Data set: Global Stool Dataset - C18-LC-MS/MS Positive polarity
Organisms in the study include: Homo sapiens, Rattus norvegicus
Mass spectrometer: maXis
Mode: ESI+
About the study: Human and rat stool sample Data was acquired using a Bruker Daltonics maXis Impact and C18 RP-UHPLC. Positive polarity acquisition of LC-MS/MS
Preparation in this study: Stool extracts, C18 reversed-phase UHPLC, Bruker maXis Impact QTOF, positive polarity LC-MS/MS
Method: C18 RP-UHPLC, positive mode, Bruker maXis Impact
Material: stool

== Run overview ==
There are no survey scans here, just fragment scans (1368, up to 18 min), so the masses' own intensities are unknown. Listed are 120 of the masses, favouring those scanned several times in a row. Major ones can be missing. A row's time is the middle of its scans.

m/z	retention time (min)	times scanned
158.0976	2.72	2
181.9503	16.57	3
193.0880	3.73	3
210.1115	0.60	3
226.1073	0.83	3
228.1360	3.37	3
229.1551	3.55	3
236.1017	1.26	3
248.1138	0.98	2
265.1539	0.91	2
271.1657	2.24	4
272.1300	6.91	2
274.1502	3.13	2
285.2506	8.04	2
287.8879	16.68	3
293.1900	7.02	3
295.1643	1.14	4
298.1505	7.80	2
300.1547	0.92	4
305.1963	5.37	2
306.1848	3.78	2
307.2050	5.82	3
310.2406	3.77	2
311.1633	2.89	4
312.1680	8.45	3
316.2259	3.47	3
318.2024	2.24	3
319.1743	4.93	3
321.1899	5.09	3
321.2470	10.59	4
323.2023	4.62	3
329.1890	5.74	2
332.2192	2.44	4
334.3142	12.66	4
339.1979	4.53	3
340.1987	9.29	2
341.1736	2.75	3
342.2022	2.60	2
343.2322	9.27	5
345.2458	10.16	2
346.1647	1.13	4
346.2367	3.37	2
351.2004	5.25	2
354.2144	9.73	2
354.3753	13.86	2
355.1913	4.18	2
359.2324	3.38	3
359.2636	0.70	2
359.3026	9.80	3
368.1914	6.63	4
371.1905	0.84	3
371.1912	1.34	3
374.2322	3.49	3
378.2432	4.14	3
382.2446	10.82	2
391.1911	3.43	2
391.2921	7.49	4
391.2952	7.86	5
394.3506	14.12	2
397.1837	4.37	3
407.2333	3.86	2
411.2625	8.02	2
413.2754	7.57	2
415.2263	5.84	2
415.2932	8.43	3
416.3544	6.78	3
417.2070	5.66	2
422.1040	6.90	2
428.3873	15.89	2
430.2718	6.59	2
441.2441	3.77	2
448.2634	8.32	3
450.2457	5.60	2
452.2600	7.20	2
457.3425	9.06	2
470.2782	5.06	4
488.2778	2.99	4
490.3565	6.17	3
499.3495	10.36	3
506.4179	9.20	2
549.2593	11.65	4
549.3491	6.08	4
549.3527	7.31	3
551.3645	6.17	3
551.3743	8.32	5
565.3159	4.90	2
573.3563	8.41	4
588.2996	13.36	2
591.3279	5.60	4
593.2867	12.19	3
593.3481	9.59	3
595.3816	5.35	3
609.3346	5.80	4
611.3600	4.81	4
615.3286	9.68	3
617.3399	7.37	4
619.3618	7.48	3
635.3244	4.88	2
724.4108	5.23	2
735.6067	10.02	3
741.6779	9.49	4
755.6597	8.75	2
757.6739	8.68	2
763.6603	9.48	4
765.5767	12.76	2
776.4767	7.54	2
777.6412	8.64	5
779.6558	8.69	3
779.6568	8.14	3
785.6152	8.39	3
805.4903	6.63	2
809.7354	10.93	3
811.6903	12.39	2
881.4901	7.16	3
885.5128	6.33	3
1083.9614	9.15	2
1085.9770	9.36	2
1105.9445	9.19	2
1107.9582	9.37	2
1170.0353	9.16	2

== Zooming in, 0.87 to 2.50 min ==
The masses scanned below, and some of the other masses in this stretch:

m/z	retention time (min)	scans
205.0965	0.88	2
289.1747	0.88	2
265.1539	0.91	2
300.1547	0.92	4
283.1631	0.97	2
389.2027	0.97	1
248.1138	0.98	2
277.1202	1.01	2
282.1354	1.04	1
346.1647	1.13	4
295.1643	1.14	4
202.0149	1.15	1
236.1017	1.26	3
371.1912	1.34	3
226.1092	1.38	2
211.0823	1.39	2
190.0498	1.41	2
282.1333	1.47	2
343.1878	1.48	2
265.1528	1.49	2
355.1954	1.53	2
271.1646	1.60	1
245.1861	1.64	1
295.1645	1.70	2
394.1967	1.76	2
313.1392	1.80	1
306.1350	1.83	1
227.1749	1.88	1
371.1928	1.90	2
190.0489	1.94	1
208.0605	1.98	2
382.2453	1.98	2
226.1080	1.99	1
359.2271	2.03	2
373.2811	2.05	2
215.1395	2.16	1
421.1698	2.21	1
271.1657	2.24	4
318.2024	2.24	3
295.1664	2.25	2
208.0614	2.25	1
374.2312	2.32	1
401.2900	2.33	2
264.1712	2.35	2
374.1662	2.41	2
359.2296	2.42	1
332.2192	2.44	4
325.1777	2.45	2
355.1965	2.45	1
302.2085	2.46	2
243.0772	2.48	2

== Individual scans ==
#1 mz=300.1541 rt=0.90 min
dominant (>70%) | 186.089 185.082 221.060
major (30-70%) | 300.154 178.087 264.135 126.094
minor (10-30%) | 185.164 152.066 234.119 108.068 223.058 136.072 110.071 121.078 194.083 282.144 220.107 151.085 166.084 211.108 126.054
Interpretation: Neutral losses: H2O to 282.144. Formula: undetermined. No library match.

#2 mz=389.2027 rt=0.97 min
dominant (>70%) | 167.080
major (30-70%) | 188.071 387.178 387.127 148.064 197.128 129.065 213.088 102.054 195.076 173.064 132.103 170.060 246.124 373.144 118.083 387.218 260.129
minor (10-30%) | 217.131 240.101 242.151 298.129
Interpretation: Ion C16H29N4O7+, likely [M+H]+ of C16H28N4O7; structure open. This scan alone may not settle the call.
Peak assignments:
  102.054 = C4H8NO2+
  129.065 = C5H9N2O2+
  132.103 = C6H14NO2+
  167.080 = C8H11N2O2+
  170.060 = C11H8NO+
  188.071 = C11H10NO2+
  195.076 = C9H11N2O3+
  197.128 = C10H17N2O2+
  213.088 = C9H13N2O4+
  240.101 = C15H14NO2+
  246.124 = C13H16N3O2+
  260.129 = C15H18NO3+
  298.129 = C14H20NO6+ loss of C2H9N3O

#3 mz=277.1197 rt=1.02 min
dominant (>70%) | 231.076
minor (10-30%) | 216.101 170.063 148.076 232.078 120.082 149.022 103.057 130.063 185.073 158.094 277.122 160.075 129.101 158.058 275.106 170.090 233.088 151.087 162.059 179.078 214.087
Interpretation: [M+H]+ of C14H16N2O4; best candidate, uncertain: Oxagrelate, CCOC(=O)c1c(C)cc2c(CO)n[nH]c(=O)c2c1C.
Structure candidates for C14H16N2O4 [M+H]+, most likely first:
  58% Oxagrelate, CCOC(=O)c1c(C)cc2c(CO)n[nH]c(=O)c2c1C
  42% not listed
Peak assignments:
  129.101 = C6H13N2O+
  148.076 = C9H10NO+
  149.022 = C8H5O3+
  151.087 = C8H11N2O+
  160.075 = C10H10NO+
  214.087 = C13H12NO2+ loss of CH5NO2
  216.101 = C13H14NO2+ loss of CH3NO2
  231.076 = C12H11N2O3+ loss of C2H6O

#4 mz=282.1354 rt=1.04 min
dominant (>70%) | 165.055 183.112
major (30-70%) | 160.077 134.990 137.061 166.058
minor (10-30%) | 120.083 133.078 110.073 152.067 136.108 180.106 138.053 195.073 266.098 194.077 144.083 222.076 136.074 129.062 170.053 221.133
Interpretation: Best ion formula, uncertain: C14H20NO5+. This scan alone may not settle the call.

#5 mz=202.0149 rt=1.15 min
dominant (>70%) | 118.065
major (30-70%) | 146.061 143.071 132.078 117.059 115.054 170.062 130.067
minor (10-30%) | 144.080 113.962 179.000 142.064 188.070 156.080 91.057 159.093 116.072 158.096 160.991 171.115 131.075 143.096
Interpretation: Formula: undetermined. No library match.

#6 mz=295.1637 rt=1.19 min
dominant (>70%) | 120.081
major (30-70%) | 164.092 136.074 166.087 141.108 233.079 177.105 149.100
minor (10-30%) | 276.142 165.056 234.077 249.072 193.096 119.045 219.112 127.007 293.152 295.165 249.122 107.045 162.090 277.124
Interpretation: Best ion formula, uncertain: C15H23N2O4+. This scan alone may not settle the call.

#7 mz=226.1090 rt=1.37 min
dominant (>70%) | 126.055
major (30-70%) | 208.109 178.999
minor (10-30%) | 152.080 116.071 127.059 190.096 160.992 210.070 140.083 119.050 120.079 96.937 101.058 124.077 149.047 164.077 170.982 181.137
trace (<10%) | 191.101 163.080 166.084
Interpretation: Best ion formula, uncertain: C11H16NO4+. This scan alone may not settle the call. Some main peaks are unassigned, so the spectrum may be mixed.

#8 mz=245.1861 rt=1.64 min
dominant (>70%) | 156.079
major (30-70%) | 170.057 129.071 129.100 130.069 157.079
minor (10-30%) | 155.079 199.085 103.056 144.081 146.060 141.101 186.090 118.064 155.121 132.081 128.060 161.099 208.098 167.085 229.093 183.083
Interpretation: Formula: undetermined. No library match.

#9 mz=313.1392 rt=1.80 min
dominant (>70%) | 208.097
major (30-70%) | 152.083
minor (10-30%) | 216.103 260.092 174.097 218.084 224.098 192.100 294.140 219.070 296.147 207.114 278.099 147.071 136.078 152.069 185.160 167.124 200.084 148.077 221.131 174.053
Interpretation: Best ion formula, uncertain: C14H21N2O6+. This scan alone may not settle the call.

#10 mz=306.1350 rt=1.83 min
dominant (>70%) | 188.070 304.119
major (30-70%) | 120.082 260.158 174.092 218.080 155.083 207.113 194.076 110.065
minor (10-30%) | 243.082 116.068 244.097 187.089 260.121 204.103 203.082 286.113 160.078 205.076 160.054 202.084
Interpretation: Best ion formula, uncertain: C16H20NO5+. Some main peaks are unassigned, so the spectrum may be mixed.

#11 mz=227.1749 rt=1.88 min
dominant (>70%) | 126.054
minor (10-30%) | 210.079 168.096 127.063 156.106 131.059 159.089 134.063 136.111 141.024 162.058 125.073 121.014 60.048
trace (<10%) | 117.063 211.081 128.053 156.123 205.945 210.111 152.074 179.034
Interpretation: Best ion formula, uncertain: C12H23N2O2+.

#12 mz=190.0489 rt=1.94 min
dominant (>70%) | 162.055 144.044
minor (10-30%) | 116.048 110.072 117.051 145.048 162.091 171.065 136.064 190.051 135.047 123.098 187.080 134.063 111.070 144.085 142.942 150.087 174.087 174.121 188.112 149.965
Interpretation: Ion C10H8NO3+, likely [M+H]+ of C10H7NO3; structure open. Some main peaks are unassigned, so the spectrum may be mixed.

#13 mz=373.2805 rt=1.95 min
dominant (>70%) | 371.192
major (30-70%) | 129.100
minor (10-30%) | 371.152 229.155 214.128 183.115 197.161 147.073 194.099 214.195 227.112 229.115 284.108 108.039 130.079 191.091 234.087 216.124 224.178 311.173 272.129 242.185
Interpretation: The ion is C18H37N4O4+. This scan alone may not settle the call. Some main peaks are unassigned, so the spectrum may be mixed.

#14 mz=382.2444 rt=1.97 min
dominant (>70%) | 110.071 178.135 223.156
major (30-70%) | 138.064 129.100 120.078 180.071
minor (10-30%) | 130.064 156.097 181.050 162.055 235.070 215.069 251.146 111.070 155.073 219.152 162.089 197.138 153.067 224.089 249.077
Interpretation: Best ion formula, uncertain: C18H32N5O4+. This scan alone may not settle the call.
Structure candidates for C18H31N5O4 [M+H]+, most likely first:
  10% CCC(C)C(NC(=O)C(NC(=O)C(N)Cc1cnc[nH]1)C(C)CC)C(=O)O
  8% CC(C)CC(NC(=O)C(CC(C)C)NC(=O)C(N)Cc1cnc[nH]1)C(=O)O
  7% CC(C)CC(N)C(=O)NC(Cc1cnc[nH]1)C(=O)NC(CC(C)C)C(=O)O
  7% CCC(C)C(NC(=O)C(N)Cc1cnc[nH]1)C(=O)NC(CC(C)C)C(=O)O
  6% CCC(C)C(NC(=O)C(Cc1cnc[nH]1)NC(=O)C(N)CC(C)C)C(=O)O
  62% not listed
Peak assignments:
  110.071 = C5H8N3+
  130.064 = C9H8N+
  162.055 = C9H8NO2+
  197.138 = C9H17N4O+
  223.156 = C11H19N4O+

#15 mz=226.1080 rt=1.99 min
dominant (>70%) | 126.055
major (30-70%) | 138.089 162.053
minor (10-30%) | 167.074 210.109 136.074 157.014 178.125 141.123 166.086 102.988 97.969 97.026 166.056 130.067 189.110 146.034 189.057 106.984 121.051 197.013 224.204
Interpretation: Best ion formula, uncertain: C11H16NO4+. Some main peaks are unassigned, so the spectrum may be mixed.

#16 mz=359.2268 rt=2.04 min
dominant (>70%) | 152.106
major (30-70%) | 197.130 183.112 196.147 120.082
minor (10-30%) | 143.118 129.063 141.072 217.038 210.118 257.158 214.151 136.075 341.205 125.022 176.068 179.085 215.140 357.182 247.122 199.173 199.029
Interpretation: Formula: undetermined. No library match.

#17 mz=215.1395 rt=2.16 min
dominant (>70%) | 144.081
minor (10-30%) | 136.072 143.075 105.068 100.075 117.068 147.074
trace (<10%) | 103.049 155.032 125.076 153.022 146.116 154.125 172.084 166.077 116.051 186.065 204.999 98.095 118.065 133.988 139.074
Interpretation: Fragments with one fitting formula: 103.049 C3H7N2O2+. Ranked ion formulas (unconfirmed): C10H19N2O3+ 0.19. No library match.

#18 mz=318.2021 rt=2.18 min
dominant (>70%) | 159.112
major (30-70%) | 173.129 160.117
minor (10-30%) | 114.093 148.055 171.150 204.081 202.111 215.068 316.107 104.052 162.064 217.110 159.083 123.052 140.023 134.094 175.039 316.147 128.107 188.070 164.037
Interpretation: Best ion formula, uncertain: C14H28N3O5+. This scan alone may not settle the call.
Structure candidates for C14H27N3O5 [M+H]+, most likely first:
  4% Val-Ser-Ile, CCC(C)C(NC(=O)C(CO)NC(=O)C(N)C(C)C)C(=O)O
  3% Ser-Val-Ile, CCC(C)C(NC(=O)C(NC(=O)C(N)CO)C(C)C)C(=O)O
  3% Ser-Val-Leu, CC(C)CC(NC(=O)C(NC(=O)C(N)CO)C(C)C)C(=O)O
  90% not listed
Peak assignments:
  128.107 = C7H14NO+
  159.112 = C7H15N2O2+
  173.129 = C8H17N2O2+

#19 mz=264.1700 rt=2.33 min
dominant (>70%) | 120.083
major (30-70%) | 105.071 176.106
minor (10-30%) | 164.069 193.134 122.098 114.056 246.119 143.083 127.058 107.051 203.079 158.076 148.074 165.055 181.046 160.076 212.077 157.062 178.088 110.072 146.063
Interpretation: Fragments with one fitting formula: 114.056 C5H8NO2+. Formula: undetermined. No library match.

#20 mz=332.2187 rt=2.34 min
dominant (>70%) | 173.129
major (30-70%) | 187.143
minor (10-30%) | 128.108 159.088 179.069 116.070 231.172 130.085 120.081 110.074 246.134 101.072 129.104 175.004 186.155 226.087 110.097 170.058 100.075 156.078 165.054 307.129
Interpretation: Ion C15H30N3O5+, likely [M+H]+ of C15H29N3O5; structure open. This scan alone may not settle the call.
Peak assignments:
  100.075 = C5H10NO+
  101.072 = C4H9N2O+
  110.097 = C7H12N+
  116.070 = C5H10NO2+
  120.081 = C8H10N+
  128.108 = C7H14NO+
  130.085 = C6H12NO2+
  165.054 = C9H9O3+
  170.058 = C11H8NO+
  173.129 = C8H17N2O2+
  179.069 = C10H11O3+
  187.143 = C9H19N2O2+
  246.134 = C11H20NO5+ loss of C4H10N2

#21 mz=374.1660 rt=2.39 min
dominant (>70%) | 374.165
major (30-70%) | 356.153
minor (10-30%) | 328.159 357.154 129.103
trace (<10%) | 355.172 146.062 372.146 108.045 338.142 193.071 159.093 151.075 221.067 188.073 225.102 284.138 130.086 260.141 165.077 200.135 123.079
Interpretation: Neutral losses: H2O to 356.153, 2 H2O to 338.142, CH2O2 to 328.159. Fragments with one fitting formula: 129.103 C6H13N2O+, 108.045 C6H6NO+. Formula: undetermined. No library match.

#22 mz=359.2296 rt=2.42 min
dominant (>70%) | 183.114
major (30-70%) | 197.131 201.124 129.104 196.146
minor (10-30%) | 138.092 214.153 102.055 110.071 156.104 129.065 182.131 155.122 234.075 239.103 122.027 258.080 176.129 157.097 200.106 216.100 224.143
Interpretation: Best ion formula, uncertain: C16H31N4O5+. The call may need more than this one scan.
Peak assignments:
  102.055 = C4H8NO2+
  110.071 = C5H8N3+
  129.065 = C5H9N2O2+
  138.092 = C8H12NO+
  157.097 = C7H13N2O2+
  176.129 = C8H18NO3+
  183.114 = C9H15N2O2+
  200.106 = C13H14NO+
  201.124 = C9H17N2O3+
  216.100 = C13H14NO2+

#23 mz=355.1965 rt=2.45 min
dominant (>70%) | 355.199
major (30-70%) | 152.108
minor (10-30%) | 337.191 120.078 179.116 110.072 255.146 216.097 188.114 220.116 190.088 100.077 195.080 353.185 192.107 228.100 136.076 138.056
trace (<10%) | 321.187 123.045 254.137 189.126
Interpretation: Fragments with one fitting formula: 152.108 C9H14NO+, 138.056 C7H8NO2+, 136.076 C8H10NO+, 100.077 C5H10NO+. Commonly read as 136.076 (tyrosine immonium), though other structures fit. Formula: undetermined. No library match.

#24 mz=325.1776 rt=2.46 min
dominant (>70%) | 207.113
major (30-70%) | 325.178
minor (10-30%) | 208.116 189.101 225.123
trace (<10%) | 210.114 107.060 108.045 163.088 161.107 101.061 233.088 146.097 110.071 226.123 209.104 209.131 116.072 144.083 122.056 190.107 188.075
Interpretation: Best ion formula, uncertain: C16H25N2O5+.
Peak assignments:
  107.060 = C6H7N2+
  108.045 = C6H6NO+
  146.097 = C10H12N+
  161.107 = C10H13N2+
  189.101 = C11H13N2O+
  207.113 = C11H15N2O2+
  225.123 = C11H17N2O3+
  226.123 = C15H16NO+
  325.178 = C16H25N2O5+ (precursor)

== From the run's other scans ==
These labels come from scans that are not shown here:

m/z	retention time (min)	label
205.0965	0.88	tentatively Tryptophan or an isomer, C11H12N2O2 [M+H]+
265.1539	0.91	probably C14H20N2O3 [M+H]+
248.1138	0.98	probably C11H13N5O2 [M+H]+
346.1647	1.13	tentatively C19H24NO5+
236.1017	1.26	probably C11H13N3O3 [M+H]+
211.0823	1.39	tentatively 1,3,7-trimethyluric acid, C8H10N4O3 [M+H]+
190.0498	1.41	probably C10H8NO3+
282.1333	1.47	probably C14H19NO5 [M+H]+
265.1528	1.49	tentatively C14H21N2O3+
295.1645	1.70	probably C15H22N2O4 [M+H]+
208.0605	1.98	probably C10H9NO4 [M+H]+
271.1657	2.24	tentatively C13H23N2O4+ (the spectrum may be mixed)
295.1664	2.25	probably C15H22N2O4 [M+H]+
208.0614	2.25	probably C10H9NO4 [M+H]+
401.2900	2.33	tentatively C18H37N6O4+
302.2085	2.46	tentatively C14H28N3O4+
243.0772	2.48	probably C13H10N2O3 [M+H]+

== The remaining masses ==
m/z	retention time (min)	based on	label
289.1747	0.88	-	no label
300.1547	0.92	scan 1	no label
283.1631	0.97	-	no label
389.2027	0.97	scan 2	probably C16H28N4O7 [M+H]+
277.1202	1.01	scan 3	tentatively Oxagrelate, C14H16N2O4 [M+H]+
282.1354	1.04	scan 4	tentatively C14H20NO5+
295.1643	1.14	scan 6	tentatively C15H23N2O4+
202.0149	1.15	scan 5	no label
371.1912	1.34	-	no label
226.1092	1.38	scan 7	tentatively C11H16NO4+ (the spectrum may be mixed)
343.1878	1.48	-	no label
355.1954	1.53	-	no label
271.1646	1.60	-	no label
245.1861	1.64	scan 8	no label
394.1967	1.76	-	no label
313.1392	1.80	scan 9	tentatively C14H21N2O6+
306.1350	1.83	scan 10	tentatively C16H20NO5+ (the spectrum may be mixed)
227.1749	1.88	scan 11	tentatively C12H23N2O2+
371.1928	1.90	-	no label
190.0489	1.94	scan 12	probably C10H7NO3 [M+H]+ (the spectrum may be mixed)
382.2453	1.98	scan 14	tentatively C18H32N5O4+
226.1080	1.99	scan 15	tentatively C11H16NO4+ (the spectrum may be mixed)
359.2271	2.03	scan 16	no label
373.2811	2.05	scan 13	probably C18H37N4O4+ (the spectrum may be mixed)
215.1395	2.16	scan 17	no label
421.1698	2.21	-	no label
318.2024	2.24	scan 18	tentatively C14H28N3O5+
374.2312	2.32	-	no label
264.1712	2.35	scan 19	no label
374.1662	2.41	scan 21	no label
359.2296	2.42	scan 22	tentatively C16H31N4O5+
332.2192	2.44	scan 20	probably C15H29N3O5 [M+H]+
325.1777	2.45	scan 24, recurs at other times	tentatively C16H25N2O5+ (perhaps background, or a peak's tail)
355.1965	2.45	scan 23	no label